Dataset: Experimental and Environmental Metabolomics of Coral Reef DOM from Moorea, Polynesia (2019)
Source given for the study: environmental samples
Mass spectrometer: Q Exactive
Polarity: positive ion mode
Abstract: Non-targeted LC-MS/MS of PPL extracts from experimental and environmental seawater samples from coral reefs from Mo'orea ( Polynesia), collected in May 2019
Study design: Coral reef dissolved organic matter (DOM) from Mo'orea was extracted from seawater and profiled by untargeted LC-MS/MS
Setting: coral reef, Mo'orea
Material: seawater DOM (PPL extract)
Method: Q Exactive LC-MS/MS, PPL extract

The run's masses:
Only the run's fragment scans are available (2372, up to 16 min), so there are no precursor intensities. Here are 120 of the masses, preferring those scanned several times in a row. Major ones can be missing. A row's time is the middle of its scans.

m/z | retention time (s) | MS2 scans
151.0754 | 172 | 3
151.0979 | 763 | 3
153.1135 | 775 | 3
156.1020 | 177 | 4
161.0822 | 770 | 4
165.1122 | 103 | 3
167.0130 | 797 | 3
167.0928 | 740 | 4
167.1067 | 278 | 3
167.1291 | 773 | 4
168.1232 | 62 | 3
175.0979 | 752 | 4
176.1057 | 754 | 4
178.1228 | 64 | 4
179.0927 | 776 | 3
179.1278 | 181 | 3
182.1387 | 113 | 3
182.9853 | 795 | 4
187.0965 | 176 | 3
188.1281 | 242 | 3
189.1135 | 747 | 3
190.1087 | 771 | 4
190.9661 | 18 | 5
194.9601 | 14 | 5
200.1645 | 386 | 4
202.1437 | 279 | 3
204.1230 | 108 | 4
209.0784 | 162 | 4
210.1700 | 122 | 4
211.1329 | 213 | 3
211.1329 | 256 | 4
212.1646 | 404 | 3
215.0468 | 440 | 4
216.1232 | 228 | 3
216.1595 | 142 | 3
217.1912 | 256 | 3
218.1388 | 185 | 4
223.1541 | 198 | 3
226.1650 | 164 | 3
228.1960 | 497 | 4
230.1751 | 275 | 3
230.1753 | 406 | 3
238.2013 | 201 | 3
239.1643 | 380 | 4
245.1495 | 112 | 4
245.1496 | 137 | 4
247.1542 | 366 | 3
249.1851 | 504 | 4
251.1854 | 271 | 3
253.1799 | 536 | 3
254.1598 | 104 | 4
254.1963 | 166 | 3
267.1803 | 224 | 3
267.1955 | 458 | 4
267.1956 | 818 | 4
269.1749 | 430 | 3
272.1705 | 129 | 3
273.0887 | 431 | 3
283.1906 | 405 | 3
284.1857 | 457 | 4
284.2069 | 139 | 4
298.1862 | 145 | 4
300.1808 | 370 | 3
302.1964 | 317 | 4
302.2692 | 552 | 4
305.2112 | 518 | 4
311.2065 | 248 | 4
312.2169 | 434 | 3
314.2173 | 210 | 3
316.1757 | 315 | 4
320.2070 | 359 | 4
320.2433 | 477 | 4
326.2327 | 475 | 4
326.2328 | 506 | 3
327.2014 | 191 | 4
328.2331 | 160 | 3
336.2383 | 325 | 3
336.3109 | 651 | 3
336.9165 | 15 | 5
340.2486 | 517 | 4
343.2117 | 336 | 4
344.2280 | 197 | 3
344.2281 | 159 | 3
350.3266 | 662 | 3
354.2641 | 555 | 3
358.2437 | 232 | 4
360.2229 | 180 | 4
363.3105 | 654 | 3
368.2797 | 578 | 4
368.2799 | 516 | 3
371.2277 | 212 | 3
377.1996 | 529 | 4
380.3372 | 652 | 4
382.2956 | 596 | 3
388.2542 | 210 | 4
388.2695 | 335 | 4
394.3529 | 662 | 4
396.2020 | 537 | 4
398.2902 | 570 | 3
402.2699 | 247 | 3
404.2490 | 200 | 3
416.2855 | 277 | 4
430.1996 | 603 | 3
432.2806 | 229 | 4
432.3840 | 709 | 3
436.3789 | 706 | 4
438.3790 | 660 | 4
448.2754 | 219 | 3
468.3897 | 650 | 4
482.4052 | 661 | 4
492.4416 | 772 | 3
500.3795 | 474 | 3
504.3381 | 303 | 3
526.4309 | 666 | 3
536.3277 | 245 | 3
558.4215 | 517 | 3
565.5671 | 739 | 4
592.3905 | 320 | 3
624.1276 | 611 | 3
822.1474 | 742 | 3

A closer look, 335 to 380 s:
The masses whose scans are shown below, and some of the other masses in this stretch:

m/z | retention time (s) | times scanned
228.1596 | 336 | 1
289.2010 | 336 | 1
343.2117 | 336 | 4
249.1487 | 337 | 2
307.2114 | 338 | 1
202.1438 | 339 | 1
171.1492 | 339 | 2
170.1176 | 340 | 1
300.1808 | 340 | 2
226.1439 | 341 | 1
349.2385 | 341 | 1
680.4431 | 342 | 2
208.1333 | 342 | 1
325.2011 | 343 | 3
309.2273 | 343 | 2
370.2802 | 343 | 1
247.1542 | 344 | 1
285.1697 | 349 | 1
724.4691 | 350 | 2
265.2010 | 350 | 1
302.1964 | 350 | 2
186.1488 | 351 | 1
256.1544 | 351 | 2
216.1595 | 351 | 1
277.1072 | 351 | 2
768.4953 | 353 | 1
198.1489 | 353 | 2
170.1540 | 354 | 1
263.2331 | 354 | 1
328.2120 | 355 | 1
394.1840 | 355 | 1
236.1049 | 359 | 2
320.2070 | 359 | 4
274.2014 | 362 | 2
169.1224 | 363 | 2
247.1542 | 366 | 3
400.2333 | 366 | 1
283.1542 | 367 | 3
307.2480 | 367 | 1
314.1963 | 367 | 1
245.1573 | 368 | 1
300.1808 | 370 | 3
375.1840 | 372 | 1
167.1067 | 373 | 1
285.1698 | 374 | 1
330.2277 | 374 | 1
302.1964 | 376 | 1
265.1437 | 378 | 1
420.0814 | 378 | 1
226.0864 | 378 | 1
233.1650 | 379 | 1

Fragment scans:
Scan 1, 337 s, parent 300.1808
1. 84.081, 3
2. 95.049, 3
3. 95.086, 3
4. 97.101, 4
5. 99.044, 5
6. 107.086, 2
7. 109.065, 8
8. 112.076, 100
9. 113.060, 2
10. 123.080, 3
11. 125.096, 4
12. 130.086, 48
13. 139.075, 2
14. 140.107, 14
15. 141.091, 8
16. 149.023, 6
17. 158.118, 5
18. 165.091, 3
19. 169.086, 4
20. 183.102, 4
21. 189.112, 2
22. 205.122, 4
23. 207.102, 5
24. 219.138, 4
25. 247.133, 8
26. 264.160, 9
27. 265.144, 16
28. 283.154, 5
The ion is C15H26NO5+.
Fragment ions:
283.154 C15H23O5+ (loss of NH3)
265.144 C15H21O4+ (loss of H2O + NH3)
264.160 C15H22NO3+ (loss of 2 H2O)
247.133 C15H19O3+ (loss of 2 H2O + NH3)
207.102 C12H15O3+
183.102 C10H15O3+
158.118 C8H16NO2+
149.023 C8H5O3+
141.091 C8H13O2+
140.107 C8H14NO+
130.086 C6H12NO2+
125.096 C8H13O+
112.076 C6H10NO+
109.065 C7H9O+
99.044 C5H7O2+
97.101 C7H13+

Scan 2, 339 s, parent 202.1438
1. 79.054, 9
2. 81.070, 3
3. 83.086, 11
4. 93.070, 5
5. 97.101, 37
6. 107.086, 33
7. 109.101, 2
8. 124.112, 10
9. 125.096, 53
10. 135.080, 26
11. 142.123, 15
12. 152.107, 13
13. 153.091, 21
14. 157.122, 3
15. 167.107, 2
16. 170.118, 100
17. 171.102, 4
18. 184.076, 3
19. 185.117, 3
The ion is C10H20NO3+. Class: Fatty Acyls.
Fragment ions:
171.102 C9H15O3+ (loss of CH5N)
170.118 C9H16NO2+ (loss of CH4O)
153.091 C9H13O2+
152.107 C9H14NO+
142.123 C8H16NO+ (loss of C2H4O2)
135.080 C9H11O+
125.096 C8H13O+ (loss of C2H7NO2)
124.112 C8H14N+ (loss of C2H6O3)
107.086 C8H11+
97.101 C7H13+
93.070 C7H9+
83.086 C6H11+
79.054 C6H7+

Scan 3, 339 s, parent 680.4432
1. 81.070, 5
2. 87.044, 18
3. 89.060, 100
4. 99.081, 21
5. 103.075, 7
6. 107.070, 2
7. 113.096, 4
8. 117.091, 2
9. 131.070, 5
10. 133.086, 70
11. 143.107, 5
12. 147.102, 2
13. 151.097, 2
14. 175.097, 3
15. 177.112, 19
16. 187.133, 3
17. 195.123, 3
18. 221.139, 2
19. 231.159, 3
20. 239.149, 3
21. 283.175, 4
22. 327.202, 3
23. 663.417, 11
Tentatively OCCOCCOCCOCCOCCOCCOCCCCOCCOCCOCCOCCOCCOCCOCCO or a related isomer (C30H62O15, [M+NH4]+). Class: Organooxygen compounds.
Fragment ions:
663.417 C30H63O15+ (loss of NH3)
177.112 C8H17O4+
143.107 C8H15O2+
133.086 C6H13O3+
131.070 C6H11O3+
103.075 C5H11O2+
99.081 C6H11O+
89.060 C4H9O2+
87.044 C4H7O2+
81.070 C6H9+

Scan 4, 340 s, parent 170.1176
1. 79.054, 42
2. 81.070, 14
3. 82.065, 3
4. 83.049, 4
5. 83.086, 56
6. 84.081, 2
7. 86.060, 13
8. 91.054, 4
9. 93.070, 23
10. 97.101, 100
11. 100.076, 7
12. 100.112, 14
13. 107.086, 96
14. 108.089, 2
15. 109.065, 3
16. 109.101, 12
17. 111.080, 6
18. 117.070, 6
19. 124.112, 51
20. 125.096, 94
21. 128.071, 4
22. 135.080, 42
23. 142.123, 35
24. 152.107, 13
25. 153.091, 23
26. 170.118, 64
The ion is C9H16NO2+. May be an in-source fragment.
Fragment ions:
170.118 C9H16NO2+ precursor
153.091 C9H13O2+ (loss of NH3)
152.107 C9H14NO+ (loss of H2O)
142.123 C8H16NO+ (loss of CO)
135.080 C9H11O+ (loss of H2O + NH3)
128.071 C6H10NO2+ (loss of C3H6)
125.096 C8H13O+ (loss of CH3NO)
124.112 C8H14N+ (loss of CH2O2)
117.070 C9H9+ (loss of 2 H2O + NH3)
111.080 C7H11O+ (loss of C2H5NO)
109.101 C8H13+ (loss of CH3NO2)
107.086 C8H11+ (loss of CH5NO2)
100.112 C6H14N+ (loss of C3H2O2)
100.076 C5H10NO+ (loss of C4H6O)
97.101 C7H13+ (loss of C2H3NO2)
93.070 C7H9+ (loss of C2H7NO2)
86.060 C4H8NO+ (loss of C5H8O)
83.086 C6H11+ (loss of C3H5NO2)
81.070 C6H9+ (loss of C3H7NO2)
79.054 C6H7+ (loss of C3H9NO2)

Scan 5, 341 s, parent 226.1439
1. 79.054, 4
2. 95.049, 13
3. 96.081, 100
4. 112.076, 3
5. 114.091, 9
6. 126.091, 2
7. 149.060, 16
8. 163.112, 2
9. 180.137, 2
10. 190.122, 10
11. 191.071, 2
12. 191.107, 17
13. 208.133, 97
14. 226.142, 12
The ion is C12H20NO3+.
Fragment ions:
226.142 C12H20NO3+ precursor
208.133 C12H18NO2+ (loss of H2O)
191.107 C12H15O2+ (loss of H2O + NH3)
190.122 C12H16NO+ (loss of 2 H2O)
149.060 C9H9O2+
114.091 C6H12NO+
96.081 C6H10N+
95.049 C6H7O+

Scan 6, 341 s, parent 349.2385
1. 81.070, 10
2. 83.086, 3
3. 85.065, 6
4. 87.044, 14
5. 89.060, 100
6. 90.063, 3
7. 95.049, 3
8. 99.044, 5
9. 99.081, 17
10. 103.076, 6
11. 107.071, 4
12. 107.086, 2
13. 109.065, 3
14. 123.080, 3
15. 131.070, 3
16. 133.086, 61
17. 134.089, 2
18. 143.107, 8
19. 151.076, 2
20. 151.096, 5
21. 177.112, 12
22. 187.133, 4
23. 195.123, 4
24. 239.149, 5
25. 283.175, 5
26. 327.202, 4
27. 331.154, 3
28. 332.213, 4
Tentative composition C21H33O4+.
Fragment ions:
187.133 C10H19O3+
151.096 C6H15O4+
143.107 C8H15O2+
103.076 C5H11O2+
99.081 C6H11O+
99.044 C5H7O2+
87.044 C4H7O2+
85.065 C5H9O+
81.070 C6H9+

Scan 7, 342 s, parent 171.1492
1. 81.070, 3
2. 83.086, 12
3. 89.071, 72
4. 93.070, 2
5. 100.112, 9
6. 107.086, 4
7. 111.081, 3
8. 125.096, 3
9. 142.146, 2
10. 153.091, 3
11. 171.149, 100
Ion C9H19N2O+, likely [M+H]+ of C9H18N2O; structure open.
Fragment ions:
171.149 C9H19N2O+ precursor
107.086 C8H11+
100.112 C6H14N+ (loss of C3H5NO)
89.071 C3H9N2O+ (loss of C6H10)
83.086 C6H11+ (loss of C3H8N2O)
81.070 C6H9+ (loss of C3H10N2O)

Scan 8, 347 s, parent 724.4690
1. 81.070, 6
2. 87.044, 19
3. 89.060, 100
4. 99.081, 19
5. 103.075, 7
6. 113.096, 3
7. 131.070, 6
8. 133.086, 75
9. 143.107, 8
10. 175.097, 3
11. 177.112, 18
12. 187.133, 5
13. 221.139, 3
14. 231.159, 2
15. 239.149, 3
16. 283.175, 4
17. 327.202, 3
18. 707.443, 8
Tentative composition C32H70NO16+.
Candidates for C32H66O16 [M+NH4]+, with the chance of each:
OCCOCCOCCOCCOCCOCCOCCOCCCCOCCOCCOCCOCCOCCOCCOCCO (in silico): 11%
CCOCCOCCOCCOCCOCCOCCOCCOCCOCCOCCOCCOCCOCCOCCOCCO: 4%
not listed: 85%
Fragment ions:
707.443 C32H67O16+ (loss of NH3)
187.133 C10H19O3+
177.112 C8H17O4+
143.107 C8H15O2+
133.086 C6H13O3+
131.070 C6H11O3+
103.075 C5H11O2+
99.081 C6H11O+
89.060 C4H9O2+
87.044 C4H7O2+
81.070 C6H9+

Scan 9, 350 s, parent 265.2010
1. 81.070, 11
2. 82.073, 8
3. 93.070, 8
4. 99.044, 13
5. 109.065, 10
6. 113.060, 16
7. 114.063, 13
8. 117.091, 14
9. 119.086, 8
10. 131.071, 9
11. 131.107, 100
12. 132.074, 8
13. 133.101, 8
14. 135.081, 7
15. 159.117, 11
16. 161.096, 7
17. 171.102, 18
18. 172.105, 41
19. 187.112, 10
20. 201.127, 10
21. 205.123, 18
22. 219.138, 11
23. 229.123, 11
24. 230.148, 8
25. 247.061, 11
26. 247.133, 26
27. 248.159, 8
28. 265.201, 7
Fragments with one fitting formula: 131.107 C7H15O2+, 117.091 C6H13O2+.

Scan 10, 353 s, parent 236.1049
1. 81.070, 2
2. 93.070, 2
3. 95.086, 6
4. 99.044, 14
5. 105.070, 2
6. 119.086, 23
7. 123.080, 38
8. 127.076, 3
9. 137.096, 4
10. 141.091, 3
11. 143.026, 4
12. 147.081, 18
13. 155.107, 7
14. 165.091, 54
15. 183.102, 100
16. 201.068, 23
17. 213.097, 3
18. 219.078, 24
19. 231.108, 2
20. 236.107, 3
The ion is C10H19ClNO3+.
Fragment ions:
236.107 C10H19ClNO3+ precursor
219.078 C10H16ClO3+ (loss of NH3)
201.068 C10H14ClO2+ (loss of H2O + NH3)
155.107 C9H15O2+ (loss of CH4ClNO)
137.096 C9H13O+
123.080 C8H11O+
119.086 C9H11+
99.044 C5H7O2+
95.086 C7H11+

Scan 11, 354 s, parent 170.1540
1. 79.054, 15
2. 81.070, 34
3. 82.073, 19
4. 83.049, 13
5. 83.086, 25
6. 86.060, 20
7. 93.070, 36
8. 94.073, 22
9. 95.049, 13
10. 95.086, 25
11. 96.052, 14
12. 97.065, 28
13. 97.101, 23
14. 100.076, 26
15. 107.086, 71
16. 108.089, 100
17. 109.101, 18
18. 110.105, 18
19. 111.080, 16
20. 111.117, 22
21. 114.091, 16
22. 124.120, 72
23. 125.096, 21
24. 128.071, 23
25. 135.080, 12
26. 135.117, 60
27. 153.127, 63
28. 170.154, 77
Ion C10H20NO+, likely [M+H]+ of C10H19NO; structure open.
Fragment ions:
170.154 C10H20NO+ precursor
153.127 C10H17O+ (loss of NH3)
135.117 C10H15+ (loss of H2O + NH3)
125.096 C8H13O+ (loss of C2H7N)
114.091 C6H12NO+ (loss of C4H8)
111.117 C8H15+ (loss of C2H5NO)
111.080 C7H11O+ (loss of C3H9N)
109.101 C8H13+ (loss of C2H7NO)
107.086 C8H11+
100.076 C5H10NO+ (loss of C5H10)
97.101 C7H13+ (loss of C3H7NO)
97.065 C6H9O+ (loss of C4H11N)
95.086 C7H11+ (loss of C3H9NO)
93.070 C7H9+
86.060 C4H8NO+ (loss of C6H12)
83.086 C6H11+ (loss of C4H9NO)
83.049 C5H7O+ (loss of C5H13N)
81.070 C6H9+ (loss of C4H11NO)
79.054 C6H7+

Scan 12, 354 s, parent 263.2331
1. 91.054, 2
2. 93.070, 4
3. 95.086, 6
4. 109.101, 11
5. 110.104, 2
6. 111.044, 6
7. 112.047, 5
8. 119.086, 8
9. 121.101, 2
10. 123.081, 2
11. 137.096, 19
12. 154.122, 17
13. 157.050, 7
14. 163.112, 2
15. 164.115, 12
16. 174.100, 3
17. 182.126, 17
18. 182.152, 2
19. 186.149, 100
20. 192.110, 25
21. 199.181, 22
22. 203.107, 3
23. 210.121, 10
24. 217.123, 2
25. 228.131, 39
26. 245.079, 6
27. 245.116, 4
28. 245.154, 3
Unknown.

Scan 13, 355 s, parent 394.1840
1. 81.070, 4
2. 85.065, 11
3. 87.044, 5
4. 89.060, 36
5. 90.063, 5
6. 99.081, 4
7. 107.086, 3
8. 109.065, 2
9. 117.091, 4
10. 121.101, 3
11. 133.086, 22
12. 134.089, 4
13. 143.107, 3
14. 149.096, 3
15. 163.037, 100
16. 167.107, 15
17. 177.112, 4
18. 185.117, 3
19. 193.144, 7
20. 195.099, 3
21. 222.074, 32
Fragments with one fitting formula: 167.107 C10H15O2+, 133.086 C6H13O3+, 89.060 C4H9O2+, 87.044 C4H7O2+, 85.065 C5H9O+. Commonly read as 133.086 (polyethylene glycol unit), 89.060 (polyethylene glycol unit), though other structures fit. Formula candidates: C18H29NNaO7+ 0.11.

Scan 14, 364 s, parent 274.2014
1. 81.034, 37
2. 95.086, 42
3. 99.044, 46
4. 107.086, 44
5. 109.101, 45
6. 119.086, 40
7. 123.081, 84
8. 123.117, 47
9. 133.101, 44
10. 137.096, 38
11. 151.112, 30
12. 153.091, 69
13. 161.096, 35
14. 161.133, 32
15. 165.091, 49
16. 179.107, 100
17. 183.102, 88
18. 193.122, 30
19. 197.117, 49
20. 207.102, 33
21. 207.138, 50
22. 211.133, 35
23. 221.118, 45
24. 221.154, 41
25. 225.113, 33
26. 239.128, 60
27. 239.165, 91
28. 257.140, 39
The ion is C14H28NO4+.
Fragment ions:
239.165 C14H23O3+ (loss of H2O + NH3)
221.154 C14H21O2+ (loss of 2 H2O + NH3)
211.133 C12H19O3+
207.138 C13H19O2+
197.117 C11H17O3+
193.122 C12H17O2+
179.107 C11H15O2+
161.133 C12H17+
161.096 C11H13O+
137.096 C9H13O+
133.101 C10H13+
123.117 C9H15+
123.081 C8H11O+
119.086 C9H11+
109.101 C8H13+
107.086 C8H11+
99.044 C5H7O2+
95.086 C7H11+
81.034 C5H5O+

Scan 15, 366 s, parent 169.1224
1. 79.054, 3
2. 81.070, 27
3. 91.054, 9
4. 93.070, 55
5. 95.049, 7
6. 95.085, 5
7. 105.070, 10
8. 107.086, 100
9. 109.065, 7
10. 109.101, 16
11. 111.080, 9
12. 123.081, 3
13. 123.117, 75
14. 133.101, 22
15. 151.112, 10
Ion C10H17O2+, likely [M+H]+ of C10H16O2; structure open.
Fragment ions:
151.112 C10H15O+ (loss of H2O)
133.101 C10H13+ (loss of 2 H2O)
123.117 C9H15+ (loss of CH2O2)
111.080 C7H11O+ (loss of C3H6O)
109.101 C8H13+ (loss of C2H4O2)
109.065 C7H9O+ (loss of C3H8O)
107.086 C8H11+ (loss of C2H6O2)
105.070 C8H9+
95.085 C7H11+ (loss of C3H6O2)
95.049 C6H7O+ (loss of C4H10O)
93.070 C7H9+ (loss of C3H8O2)
91.054 C7H7+
81.070 C6H9+ (loss of C4H8O2)

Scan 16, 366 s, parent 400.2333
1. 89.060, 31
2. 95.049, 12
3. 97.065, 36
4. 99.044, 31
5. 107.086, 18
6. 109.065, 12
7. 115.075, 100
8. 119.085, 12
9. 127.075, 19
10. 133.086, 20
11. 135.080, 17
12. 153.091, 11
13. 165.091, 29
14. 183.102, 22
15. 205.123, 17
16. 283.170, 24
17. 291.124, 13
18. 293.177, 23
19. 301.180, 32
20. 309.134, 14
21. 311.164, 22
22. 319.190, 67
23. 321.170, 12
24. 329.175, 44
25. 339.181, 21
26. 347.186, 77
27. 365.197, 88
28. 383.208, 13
Ion C20H34NO7+, likely [M+NH4]+ of C20H30O7; structure open.
Fragment ions:
365.197 C20H29O6+ (loss of H2O + NH3)
347.186 C20H27O5+ (loss of 2 H2O + NH3)
339.181 C18H27O6+ (loss of C2H7NO)
329.175 C20H25O4+
321.170 C18H25O5+
319.190 C19H27O4+
311.164 C20H23O3+
301.180 C19H25O3+
283.170 C19H23O2+
205.123 C13H17O2+
183.102 C10H15O3+
165.091 C10H13O2+
153.091 C9H13O2+
135.080 C9H11O+
133.086 C6H13O3+
127.075 C7H11O2+
119.085 C9H11+
115.075 C6H11O2+
109.065 C7H9O+
107.086 C8H11+
99.044 C5H7O2+
97.065 C6H9O+
95.049 C6H7O+
89.060 C4H9O2+

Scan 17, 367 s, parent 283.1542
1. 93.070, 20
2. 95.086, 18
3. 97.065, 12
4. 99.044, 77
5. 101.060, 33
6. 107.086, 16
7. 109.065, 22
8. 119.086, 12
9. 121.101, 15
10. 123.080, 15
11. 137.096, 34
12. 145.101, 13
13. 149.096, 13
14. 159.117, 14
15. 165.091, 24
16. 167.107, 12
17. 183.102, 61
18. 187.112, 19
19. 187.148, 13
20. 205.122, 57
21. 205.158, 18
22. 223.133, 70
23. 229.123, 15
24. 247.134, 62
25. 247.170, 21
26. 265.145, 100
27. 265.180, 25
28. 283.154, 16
Ion C15H23O5+, likely [M+H]+ of C15H22O5; structure open.
Candidates for C15H22O5 [M+H]+, with the chance of each:
2,5,8,11,14-Pentadecanepentone, CC(=O)CCC(=O)CCC(=O)CCC(=O)CCC(C)=O: 7%
CC1CCC2C(C)(C=O)OC3OC4(C)CCC1C32OO4: 5%
artemisinin, CC1CCC2C(C)C(=O)OC3OC4(C)CCC1C32OO4: 5%
not listed: 83%
Fragment ions:
283.154 C15H23O5+ precursor
265.145 C15H21O4+ (loss of H2O)
247.134 C15H19O3+ (loss of 2 H2O)
229.123 C15H17O2+ (loss of 3 H2O)
223.133 C13H19O3+ (loss of C2H4O2)
205.158 C14H21O+ (loss of CH2O4)
205.122 C13H17O2+ (loss of C2H6O3)
187.148 C14H19+ (loss of CH4O5)
187.112 C13H15O+
183.102 C10H15O3+
167.107 C10H15O2+
165.091 C10H13O2+
159.117 C12H15+
149.096 C10H13O+
145.101 C11H13+
137.096 C9H13O+
123.080 C8H11O+
121.101 C9H13+
119.086 C9H11+
109.065 C7H9O+
107.086 C8H11+
101.060 C5H9O2+
99.044 C5H7O2+
97.065 C6H9O+
95.086 C7H11+
93.070 C7H9+

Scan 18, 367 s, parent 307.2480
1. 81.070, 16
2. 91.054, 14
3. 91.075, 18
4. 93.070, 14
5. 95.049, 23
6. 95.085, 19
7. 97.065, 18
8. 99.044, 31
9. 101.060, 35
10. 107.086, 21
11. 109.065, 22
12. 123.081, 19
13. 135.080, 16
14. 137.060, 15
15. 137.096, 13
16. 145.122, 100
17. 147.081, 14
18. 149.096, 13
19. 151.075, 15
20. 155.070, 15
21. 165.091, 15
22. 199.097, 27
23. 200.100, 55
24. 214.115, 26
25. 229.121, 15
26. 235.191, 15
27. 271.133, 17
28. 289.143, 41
Tentative composition C16H35O5+. A better scan would help confirm this.
Fragment ions:
235.191 C12H27O4+ (loss of C4H8O)
149.096 C10H13O+
145.122 C8H17O2+
137.096 C9H13O+
135.080 C9H11O+
123.081 C8H11O+
109.065 C7H9O+
107.086 C8H11+
101.060 C5H9O2+
99.044 C5H7O2+
97.065 C6H9O+
95.085 C7H11+
95.049 C6H7O+
93.070 C7H9+
91.075 C4H11O2+
91.054 C7H7+
81.070 C6H9+

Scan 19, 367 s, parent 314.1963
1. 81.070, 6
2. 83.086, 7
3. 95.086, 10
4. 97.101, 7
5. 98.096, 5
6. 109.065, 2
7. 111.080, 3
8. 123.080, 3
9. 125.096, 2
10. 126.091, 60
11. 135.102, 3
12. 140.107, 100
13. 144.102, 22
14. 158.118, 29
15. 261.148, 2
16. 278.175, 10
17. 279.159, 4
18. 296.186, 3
The ion is C16H28NO5+.
Fragment ions:
279.159 C16H23O4+ (loss of H2O + NH3)
278.175 C16H24NO3+ (loss of 2 H2O)
158.118 C8H16NO2+
144.102 C7H14NO2+
140.107 C8H14NO+
126.091 C7H12NO+
98.096 C6H12N+
97.101 C7H13+
95.086 C7H11+
83.086 C6H11+
81.070 C6H9+

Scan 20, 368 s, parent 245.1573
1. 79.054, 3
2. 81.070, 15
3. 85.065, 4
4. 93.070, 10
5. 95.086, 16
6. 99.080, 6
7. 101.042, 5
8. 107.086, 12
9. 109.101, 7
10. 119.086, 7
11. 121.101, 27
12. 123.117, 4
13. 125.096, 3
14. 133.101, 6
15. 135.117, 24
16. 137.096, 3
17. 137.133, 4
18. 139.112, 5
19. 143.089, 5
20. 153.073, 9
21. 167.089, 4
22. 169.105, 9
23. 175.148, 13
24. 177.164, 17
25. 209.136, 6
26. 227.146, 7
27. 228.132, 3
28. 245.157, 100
Mass differences fit H2O to 227.146, 2 H2O to 209.136. Formula candidates: C13H25O2S+ 0.87. Under C13H25O2S+: fragment formulas: 227.146 C13H23OS+, 209.136 C13H21S+, 177.164 C13H21+, 175.148 C13H19+, 169.105 C10H17S+, 167.089 C10H15S+, 143.089 C8H15S+, 139.112 C9H15O+, 137.133 C10H17+, 137.096 C9H13O+, 135.117 C10H15+, 133.101 C10H13+, 125.096 C8H13O+, 123.117 C9H15+, 121.101 C9H13+, 119.086 C9H11+, 109.101 C8H13+, 107.086 C8H11+, 101.042 C5H9S+, 99.080 C6H11O+, 95.086 C7H11+, 93.070 C7H9+, 85.065 C5H9O+, 81.070 C6H9+, 79.054 C6H7+.

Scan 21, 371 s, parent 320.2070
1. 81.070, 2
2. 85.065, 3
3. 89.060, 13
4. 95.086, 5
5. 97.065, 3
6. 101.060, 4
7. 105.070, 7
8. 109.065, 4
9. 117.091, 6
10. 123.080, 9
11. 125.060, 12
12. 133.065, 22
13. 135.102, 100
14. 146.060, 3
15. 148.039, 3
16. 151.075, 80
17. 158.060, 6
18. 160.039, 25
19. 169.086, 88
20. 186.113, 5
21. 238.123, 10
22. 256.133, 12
Ion C15H30NO6+, likely [M+NH4]+ of C15H26O6; structure open.
Fragment ions:
186.113 C9H16NO3+
169.086 C9H13O3+
158.060 C10H8NO+
151.075 C9H11O2+
135.102 C6H15O3+
133.065 C9H9O+
125.060 C7H9O2+
123.080 C8H11O+
117.091 C6H13O2+
109.065 C7H9O+
105.070 C8H9+
95.086 C7H11+
89.060 C4H9O2+

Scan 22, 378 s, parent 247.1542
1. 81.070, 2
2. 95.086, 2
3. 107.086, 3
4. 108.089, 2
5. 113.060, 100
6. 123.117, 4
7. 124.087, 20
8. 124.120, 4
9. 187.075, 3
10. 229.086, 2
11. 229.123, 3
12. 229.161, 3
Ion C12H23O5+, likely [M+H]+ of C12H22O5; structure open.
Fragment ions:
113.060 C6H9O2+

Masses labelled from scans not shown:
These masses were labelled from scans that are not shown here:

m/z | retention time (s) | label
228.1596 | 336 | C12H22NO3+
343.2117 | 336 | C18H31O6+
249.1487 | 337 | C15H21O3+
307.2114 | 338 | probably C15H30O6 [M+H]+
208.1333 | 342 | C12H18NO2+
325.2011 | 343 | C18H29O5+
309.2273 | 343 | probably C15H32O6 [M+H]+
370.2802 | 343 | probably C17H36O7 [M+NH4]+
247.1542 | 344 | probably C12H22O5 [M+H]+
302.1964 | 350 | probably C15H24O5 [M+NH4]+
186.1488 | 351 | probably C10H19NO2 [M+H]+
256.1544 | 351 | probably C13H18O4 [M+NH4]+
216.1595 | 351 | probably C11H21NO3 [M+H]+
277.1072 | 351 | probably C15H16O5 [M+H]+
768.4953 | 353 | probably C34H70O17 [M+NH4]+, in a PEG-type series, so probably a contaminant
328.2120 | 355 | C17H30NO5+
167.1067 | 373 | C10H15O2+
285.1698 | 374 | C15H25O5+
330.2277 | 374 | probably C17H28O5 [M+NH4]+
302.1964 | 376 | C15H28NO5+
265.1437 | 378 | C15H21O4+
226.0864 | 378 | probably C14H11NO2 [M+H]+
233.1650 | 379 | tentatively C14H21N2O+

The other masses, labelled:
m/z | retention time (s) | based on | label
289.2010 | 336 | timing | probably [M+H-H2O]+ of the molecule that gives 307.2114 (C15H30O6)
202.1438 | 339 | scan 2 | C10H20NO3+
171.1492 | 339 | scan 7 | probably C9H18N2O [M+H]+
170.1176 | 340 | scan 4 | C9H16NO2+
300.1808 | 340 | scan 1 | C15H26NO5+
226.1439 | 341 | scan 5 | C12H20NO3+
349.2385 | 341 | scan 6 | tentatively C21H33O4+
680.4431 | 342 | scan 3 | tentatively OCCOCCOCCOCCOCCOCCOCCCCOCCOCCOCCOCCOCCOCCOCCO or an isomer, C30H62O15 [M+NH4]+, usually a lab contaminant
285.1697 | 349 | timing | probably [M+H]+ of the molecule that gives 302.1964 (C15H24O5)
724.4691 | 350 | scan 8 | tentatively C32H70NO16+, in a PEG-type series, so probably a contaminant
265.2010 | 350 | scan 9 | not assigned
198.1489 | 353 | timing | probably [M+H-H2O]+ of the molecule that gives 216.1595 (C11H21NO3)
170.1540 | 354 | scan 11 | probably C10H19NO [M+H]+
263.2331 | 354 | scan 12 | not assigned
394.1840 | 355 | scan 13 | not assigned
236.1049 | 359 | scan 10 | C10H19ClNO3+
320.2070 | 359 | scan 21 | probably C15H26O6 [M+NH4]+
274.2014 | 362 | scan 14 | C14H28NO4+
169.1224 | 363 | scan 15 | probably C10H16O2 [M+H]+
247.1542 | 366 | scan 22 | probably C12H22O5 [M+H]+
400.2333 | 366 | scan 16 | probably C20H30O7 [M+NH4]+
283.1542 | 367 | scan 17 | probably C15H22O5 [M+H]+
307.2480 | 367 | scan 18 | tentatively C16H35O5+
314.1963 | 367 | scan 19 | C16H28NO5+
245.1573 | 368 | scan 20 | not assigned
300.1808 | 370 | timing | probably [M+NH4]+ of the molecule that gives 283.1542 (C15H22O5)
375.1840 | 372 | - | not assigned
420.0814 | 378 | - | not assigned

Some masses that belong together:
- At 338 s, 2 masses probably come from one molecule, C15H30O6: 307.2114 [M+H]+ and 289.2010 [M+H-H2O]+.
- At 350 s, 2 masses probably come from one molecule, C15H24O5: 302.1964 [M+NH4]+ and 285.1697 [M+H]+.
- At 351 s, 2 masses probably come from one molecule, C11H21NO3: 216.1595 [M+H]+ and 198.1489 [M+H-H2O]+.
- At 367 s, 2 masses probably come from one molecule, C15H22O5: 283.1542 [M+H]+ and 300.1808 [M+NH4]+.